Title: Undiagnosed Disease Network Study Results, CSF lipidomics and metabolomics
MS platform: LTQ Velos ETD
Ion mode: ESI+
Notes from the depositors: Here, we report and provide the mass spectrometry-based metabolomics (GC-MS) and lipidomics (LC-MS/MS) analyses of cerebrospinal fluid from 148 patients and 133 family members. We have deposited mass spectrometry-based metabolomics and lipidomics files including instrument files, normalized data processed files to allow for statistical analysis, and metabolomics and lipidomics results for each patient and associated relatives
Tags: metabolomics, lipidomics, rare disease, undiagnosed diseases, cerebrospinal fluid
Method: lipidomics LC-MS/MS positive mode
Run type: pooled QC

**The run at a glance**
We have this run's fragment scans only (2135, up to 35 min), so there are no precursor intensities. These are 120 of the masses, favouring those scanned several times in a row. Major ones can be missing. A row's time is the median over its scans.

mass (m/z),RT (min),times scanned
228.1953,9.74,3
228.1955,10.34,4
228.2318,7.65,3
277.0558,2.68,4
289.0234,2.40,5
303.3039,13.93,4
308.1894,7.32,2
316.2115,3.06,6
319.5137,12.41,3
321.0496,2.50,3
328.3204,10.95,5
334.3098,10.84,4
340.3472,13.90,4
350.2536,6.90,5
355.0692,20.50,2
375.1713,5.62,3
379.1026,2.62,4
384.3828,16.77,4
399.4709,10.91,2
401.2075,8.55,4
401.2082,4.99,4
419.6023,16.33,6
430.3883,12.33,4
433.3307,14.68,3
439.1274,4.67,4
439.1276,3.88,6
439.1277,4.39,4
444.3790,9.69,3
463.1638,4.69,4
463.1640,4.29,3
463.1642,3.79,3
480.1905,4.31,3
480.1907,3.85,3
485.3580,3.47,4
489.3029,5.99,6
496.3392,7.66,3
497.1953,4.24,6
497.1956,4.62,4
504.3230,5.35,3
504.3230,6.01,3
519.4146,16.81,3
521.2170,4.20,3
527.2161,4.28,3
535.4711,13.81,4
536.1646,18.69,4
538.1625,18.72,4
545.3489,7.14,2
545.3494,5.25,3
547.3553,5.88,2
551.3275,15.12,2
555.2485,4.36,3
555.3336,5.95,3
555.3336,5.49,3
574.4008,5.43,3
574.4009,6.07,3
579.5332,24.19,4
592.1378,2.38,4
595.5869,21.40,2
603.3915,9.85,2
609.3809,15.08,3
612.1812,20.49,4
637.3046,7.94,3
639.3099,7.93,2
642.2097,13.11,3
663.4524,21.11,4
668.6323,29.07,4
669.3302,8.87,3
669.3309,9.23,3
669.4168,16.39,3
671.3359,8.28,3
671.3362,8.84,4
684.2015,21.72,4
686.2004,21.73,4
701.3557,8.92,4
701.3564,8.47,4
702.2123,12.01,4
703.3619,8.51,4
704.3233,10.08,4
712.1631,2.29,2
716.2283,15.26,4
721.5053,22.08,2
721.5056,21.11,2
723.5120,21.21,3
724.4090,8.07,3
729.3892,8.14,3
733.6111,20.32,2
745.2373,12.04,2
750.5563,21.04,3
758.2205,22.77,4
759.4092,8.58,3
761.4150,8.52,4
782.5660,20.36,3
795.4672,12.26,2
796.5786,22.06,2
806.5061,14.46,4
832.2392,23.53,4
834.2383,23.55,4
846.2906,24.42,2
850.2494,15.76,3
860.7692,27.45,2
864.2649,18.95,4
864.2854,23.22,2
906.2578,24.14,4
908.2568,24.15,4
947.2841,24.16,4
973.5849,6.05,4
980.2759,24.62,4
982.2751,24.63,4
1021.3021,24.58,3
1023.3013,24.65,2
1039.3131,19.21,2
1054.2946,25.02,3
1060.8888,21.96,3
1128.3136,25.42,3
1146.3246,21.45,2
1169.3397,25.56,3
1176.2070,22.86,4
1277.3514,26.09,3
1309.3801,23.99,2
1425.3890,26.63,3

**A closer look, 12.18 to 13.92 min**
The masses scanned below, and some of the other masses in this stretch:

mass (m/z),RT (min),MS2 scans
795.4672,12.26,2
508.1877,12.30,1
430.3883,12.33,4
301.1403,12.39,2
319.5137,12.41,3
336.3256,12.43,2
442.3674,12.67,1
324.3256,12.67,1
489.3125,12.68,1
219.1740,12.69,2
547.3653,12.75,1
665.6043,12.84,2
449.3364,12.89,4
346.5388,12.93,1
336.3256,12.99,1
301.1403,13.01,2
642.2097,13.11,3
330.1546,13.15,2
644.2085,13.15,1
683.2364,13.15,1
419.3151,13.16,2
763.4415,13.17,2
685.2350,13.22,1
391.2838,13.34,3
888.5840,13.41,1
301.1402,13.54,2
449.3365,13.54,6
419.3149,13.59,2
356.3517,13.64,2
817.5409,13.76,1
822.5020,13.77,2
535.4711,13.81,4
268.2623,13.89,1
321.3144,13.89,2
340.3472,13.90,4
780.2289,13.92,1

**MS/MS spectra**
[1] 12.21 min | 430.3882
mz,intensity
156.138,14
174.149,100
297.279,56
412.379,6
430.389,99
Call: Ion C25H52NO4+, likely [M+H]+ of C25H51NO4; structure open. Likely class: Fatty Acyls.
Assigned peaks:
- 430.389: C25H52NO4+ precursor
- 412.379: C25H50NO3+ (loss of H2O)
- 297.279: C19H37O2+
- 174.149: C9H20NO2+
- 156.138: C9H18NO+
Possible structures for C25H51NO4 [M+H]+ (probability):
- 0.17 CCCCCCCCCCCCCCCC(=O)OC(C)CN(CC(C)O)CC(C)O (in silico)
- 0.83 none of these

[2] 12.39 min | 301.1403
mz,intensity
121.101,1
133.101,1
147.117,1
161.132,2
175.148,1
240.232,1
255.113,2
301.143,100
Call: Ion C16H22NaO4+, likely [M+Na]+ of C16H22O4; structure open. A better scan would help confirm this.
Assigned peaks:
- 301.143: C16H22NaO4+ precursor
- 175.148: C13H19+
- 161.132: C12H17+
- 147.117: C11H15+
- 133.101: C10H13+
- 121.101: C9H13+
Possible structures for C16H22O4 [M+Na]+ (probability):
- 0.18 Diisobutyl phthalate, CC(C)COC(=O)c1ccccc1C(=O)OCC(C)C
- 0.07 Dibutyl terephthalate, CCCCOC(=O)c1ccc(C(=O)OCCCC)cc1
- 0.75 none of these

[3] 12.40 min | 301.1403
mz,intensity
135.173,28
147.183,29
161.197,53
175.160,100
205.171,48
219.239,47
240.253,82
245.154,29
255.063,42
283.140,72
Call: Composition C16H22NaO4+; not identified further. A better scan would help confirm this.

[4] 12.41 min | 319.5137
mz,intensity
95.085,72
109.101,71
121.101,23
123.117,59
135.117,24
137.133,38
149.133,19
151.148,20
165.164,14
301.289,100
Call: Small ions: 109.101 C8H13+, 95.085 C7H11+.

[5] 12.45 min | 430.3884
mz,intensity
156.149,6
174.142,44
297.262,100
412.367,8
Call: Composition C25H52NO4+; not identified further. A better scan would help confirm this. Much of the strong signal is not assigned to this ion.

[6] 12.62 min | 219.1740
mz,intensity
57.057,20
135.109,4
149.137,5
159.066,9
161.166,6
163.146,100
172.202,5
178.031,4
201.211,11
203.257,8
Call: Composition C15H23O+; not identified further. A better scan would help confirm this. Much of the strong signal is not assigned to this ion.

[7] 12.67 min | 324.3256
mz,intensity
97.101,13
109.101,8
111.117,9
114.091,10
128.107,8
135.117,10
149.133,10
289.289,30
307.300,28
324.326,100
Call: Ion C21H42NO+, likely [M+H]+ of C21H41NO; structure open. Likely class: Fatty Acyls.
Assigned peaks:
- 324.326: C21H42NO+ precursor
- 307.300: C21H39O+ (loss of NH3)
- 289.289: C21H37+ (loss of H2O + NH3)
- 149.133: C11H17+
- 135.117: C10H15+
- 128.107: C7H14NO+
- 114.091: C6H12NO+
- 111.117: C8H15+
- 109.101: C8H13+
- 97.101: C7H13+

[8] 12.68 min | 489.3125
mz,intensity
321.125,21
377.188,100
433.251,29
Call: Ion C29H46O4P+, likely [M+H]+ of C29H45O4P; structure open.
Assigned peaks:
- 433.251: C25H38O4P+ (loss of C4H8)
- 377.188: C21H30O4P+
- 321.125: C17H22O4P+
Possible structures for C29H45O4P [M+H]+ (probability):
- 0.37 bis(2,4-ditert-butylphenyl) methyl phosphate, COP(=O)(Oc1ccc(C(C)(C)C)cc1C(C)(C)C)Oc1ccc(C(C)(C)C)cc1C(C)(C)C
- 0.63 none of these

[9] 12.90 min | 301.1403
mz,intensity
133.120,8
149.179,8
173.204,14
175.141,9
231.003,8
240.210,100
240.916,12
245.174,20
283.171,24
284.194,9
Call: Composition C16H22NaO4+; not identified further. This ion alone may not settle the call.

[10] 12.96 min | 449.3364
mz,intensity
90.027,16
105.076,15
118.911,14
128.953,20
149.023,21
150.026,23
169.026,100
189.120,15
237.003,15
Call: Tentative composition C26H45N2O4+. A better scan would help confirm this.

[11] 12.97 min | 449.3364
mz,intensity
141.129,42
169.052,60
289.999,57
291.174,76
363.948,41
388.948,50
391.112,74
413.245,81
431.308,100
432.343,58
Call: Tentative composition C26H45N2O4+. A better scan would help confirm this. Much of the strong signal is not assigned to this ion.

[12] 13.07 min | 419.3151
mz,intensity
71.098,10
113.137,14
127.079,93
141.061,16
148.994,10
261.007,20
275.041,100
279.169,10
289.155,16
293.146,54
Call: Composition C26H43O4+; not identified further. A better scan would help confirm this. Much of the strong signal is not assigned to this ion.

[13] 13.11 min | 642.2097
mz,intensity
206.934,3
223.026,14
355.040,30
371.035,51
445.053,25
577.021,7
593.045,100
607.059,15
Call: Likely siloxane background ion. A better scan would help confirm this.

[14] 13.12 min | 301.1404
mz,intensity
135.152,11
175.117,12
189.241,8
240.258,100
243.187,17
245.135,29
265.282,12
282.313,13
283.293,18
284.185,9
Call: Composition C16H22NaO4+; not identified further. This ion alone may not settle the call.

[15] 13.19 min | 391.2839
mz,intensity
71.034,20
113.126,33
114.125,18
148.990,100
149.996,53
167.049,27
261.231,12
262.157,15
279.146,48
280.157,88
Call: Tentative composition C24H39O4+. A better scan would help confirm this. Much of the strong signal is not assigned to this ion.

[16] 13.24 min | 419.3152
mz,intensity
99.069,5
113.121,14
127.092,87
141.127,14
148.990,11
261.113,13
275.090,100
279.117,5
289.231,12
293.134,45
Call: Tentative composition C26H43O4+. A better scan would help confirm this. Much of the strong signal is not assigned to this ion.

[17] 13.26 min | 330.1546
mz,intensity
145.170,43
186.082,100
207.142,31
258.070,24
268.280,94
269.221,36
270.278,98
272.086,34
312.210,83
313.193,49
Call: No annotation.

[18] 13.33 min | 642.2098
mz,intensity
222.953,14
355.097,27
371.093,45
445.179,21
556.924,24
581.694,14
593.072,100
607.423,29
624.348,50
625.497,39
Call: Likely siloxane background ion. A better scan would help confirm this.

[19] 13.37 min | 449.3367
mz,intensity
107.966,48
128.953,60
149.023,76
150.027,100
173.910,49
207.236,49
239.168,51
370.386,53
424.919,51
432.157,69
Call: Composition C26H45N2O4+; not identified further. A better scan would help confirm this.

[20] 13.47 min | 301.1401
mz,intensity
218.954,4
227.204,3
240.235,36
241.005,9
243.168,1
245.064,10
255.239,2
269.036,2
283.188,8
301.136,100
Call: Composition C16H22NaO4+; not identified further. This ion alone may not settle the call.

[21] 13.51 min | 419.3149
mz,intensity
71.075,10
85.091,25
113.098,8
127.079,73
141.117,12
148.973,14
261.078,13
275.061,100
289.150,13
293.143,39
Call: Composition C26H43O4+; not identified further. A better scan would help confirm this. Much of the strong signal is not assigned to this ion.

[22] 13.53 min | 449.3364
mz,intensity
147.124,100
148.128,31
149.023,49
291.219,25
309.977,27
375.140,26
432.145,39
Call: Tentative composition C26H45N2O4+. A better scan would help confirm this.

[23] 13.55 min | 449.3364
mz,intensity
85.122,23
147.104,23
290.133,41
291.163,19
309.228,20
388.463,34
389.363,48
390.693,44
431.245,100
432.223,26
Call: Tentative composition C26H45N2O4+. A better scan would help confirm this. Much of the strong signal is not assigned to this ion.

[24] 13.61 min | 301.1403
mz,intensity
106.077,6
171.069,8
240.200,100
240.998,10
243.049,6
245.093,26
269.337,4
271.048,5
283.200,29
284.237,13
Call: Composition C16H22NaO4+; not identified further. This ion alone may not settle the call.

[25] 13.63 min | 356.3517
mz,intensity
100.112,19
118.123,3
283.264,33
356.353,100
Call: Likely 2-(diethylamino)ethyl hexadecanoate, CCCCCCCCCCCCCCCC(=O)OCCN(CC)CC or a close isomer (C22H45NO2, [M+H]+).
Assigned peaks:
- 356.353: C22H46NO2+ precursor
- 283.264: C18H35O2+ (loss of C4H11N)
- 118.123: C6H16NO+
- 100.112: C6H14N+

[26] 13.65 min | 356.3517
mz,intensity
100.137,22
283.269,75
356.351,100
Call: Tentative composition C22H46NO2+.

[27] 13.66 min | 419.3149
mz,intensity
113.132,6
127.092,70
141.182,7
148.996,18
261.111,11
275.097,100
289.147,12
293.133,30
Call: Tentative composition C26H43O4+. A better scan would help confirm this. Much of the strong signal is not assigned to this ion.

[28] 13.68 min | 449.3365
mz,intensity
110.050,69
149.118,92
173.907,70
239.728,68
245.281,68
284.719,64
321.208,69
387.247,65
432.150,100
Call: Tentative composition C26H45N2O4+. A better scan would help confirm this.

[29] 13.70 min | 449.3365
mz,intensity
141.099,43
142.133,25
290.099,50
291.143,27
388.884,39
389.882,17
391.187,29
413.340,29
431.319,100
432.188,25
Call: Tentative composition C26H45N2O4+. A better scan would help confirm this. Much of the strong signal is not assigned to this ion.

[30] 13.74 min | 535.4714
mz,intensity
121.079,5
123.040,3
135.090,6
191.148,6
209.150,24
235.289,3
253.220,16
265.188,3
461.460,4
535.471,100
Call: Composition C34H63O4+; not identified further. A better scan would help confirm this.

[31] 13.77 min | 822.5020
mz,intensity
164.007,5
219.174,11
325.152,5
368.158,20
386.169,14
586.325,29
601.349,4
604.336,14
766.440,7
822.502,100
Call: Ion C48H69N3NaO7+, likely [M+Na]+ of C48H69N3O7; structure open.
Assigned peaks:
- 822.502: C48H69N3NaO7+ precursor
- 766.440: C44H61N3NaO7+ (loss of C4H8)
- 604.336: C33H47N3NaO6+
- 601.349: C36H50NaO6+
- 586.325: C33H45N3NaO5+
- 386.169: C18H25N3NaO5+
- 368.158: C18H23N3NaO4+
- 325.152: C17H22N2NaO3+
- 219.174: C15H23O+
- 164.007: C4H3N3NaO3+
Possible structures for C48H69N3O7 [M+Na]+ (probability):
- 0.07 CC(C)(C)c1cc(Cn2c(=O)n(Cc3cc(C(C)(C)C)c(O)c(C(C)(C)C)c3)c(=O)n(Cc3cc(C(C)(C)C)c(O)c(C(C)(C)CO)c3)c2=O)cc(C(C)(C)C)c1O (in silico)
- 0.04 CC(C)(C)c1cc(Cn2c(=O)n(Cc3cc(C(C)(C)C)c(O)c(C(C)(C)C)c3)c(=O)n(C(O)c3cc(C(C)(C)C)c(O)c(C(C)(C)C)c3)c2=O)cc(C(C)(C)C)c1O (in silico)
- 0.04 CC(C)(C)c1cc(Cn2c(=O)n(Cc3cc(C(C)(C)C)c(O)c(C(C)(C)C)c3)c(=O)n(Cc3cc(C(C)(C)C)c(O)c(C(C)(C)C)c3O)c2=O)cc(C(C)(C)C)c1O (in silico)
- 0.85 none of these

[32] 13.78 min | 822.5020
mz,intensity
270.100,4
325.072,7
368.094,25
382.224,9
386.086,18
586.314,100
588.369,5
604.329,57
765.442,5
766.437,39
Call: Ion C48H69N3NaO7+, likely [M+Na]+ of C48H69N3O7; structure open. A better scan would help confirm this.
Assigned peaks:
- 765.442: C45H62N2NaO7+ (loss of C3H7N)
- 588.369: C37H50NO5+
- 586.314: C34H45NNaO6+
Possible structures for C48H69N3O7 [M+Na]+ (probability):
- 0.05 CC(C)(C)c1cc(Cn2c(=O)n(Cc3cc(C(C)(C)C)c(O)c(C(C)(C)C)c3)c(=O)n(Cc3cc(C(C)(C)C)c(O)c(C(C)(C)CO)c3)c2=O)cc(C(C)(C)C)c1O (in silico)
- 0.03 CC(C)(C)c1cc(Cn2c(=O)n(Cc3cc(C(C)(C)C)c(O)c(C(C)(C)C)c3)c(=O)n(C(O)c3cc(C(C)(C)C)c(O)c(C(C)(C)C)c3)c2=O)cc(C(C)(C)C)c1O (in silico)
- 0.03 CC(C)(C)c1cc(Cn2c(=O)n(Cc3cc(C(C)(C)C)c(O)c(C(C)(C)C)c3)c(=O)n(Cc3cc(C(C)(C)C)c(O)c(C(C)(C)C)c3O)c2=O)cc(C(C)(C)C)c1O (in silico)
- 0.89 none of these

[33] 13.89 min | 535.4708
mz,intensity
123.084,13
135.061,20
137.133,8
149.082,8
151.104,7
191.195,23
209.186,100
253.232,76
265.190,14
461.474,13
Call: Composition C34H63O4+; not identified further. A better scan would help confirm this.

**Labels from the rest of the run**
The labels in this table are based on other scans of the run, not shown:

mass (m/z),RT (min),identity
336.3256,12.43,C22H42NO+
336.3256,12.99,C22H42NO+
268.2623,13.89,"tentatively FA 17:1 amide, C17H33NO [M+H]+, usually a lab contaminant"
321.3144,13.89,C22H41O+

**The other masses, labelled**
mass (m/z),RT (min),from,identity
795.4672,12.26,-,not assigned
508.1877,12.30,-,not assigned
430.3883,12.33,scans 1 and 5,probably C25H51NO4 [M+H]+
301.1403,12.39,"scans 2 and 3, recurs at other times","probably C16H22O4 [M+Na]+ (perhaps background, or a peak's tail)"
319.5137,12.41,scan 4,not assigned
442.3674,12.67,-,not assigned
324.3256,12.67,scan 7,probably C21H41NO [M+H]+
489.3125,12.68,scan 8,probably C29H45O4P [M+H]+
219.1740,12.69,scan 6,probably C15H23O+ (the spectrum may be mixed)
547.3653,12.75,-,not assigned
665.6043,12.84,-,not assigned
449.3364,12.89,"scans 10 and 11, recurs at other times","tentatively C26H45N2O4+ (perhaps background, or a peak's tail)"
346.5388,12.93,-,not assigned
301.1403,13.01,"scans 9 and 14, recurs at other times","probably C16H22NaO4+ (perhaps background, or a peak's tail)"
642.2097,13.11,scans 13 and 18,probably a siloxane background ion
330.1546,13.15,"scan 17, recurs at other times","not assigned (perhaps background, or a peak's tail)"
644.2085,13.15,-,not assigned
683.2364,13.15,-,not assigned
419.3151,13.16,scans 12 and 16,probably C26H43O4+ (the spectrum may be mixed)
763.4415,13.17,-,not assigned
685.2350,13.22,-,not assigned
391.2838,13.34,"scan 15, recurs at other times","tentatively C24H39O4+ (the spectrum may be mixed) (perhaps background, or a peak's tail)"
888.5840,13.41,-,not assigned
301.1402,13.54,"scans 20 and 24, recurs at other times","probably C16H22NaO4+ (perhaps background, or a peak's tail)"
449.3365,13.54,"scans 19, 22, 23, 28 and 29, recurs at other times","probably C26H45N2O4+ (perhaps background, or a peak's tail)"
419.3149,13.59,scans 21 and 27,probably C26H43O4+ (the spectrum may be mixed)
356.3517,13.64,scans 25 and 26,"likely 2-(diethylamino)ethyl hexadecanoate or an isomer, C22H45NO2 [M+H]+, usually a lab contaminant"
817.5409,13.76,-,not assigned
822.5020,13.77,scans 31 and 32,probably C48H69N3O7 [M+Na]+
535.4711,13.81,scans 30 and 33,probably C34H63O4+
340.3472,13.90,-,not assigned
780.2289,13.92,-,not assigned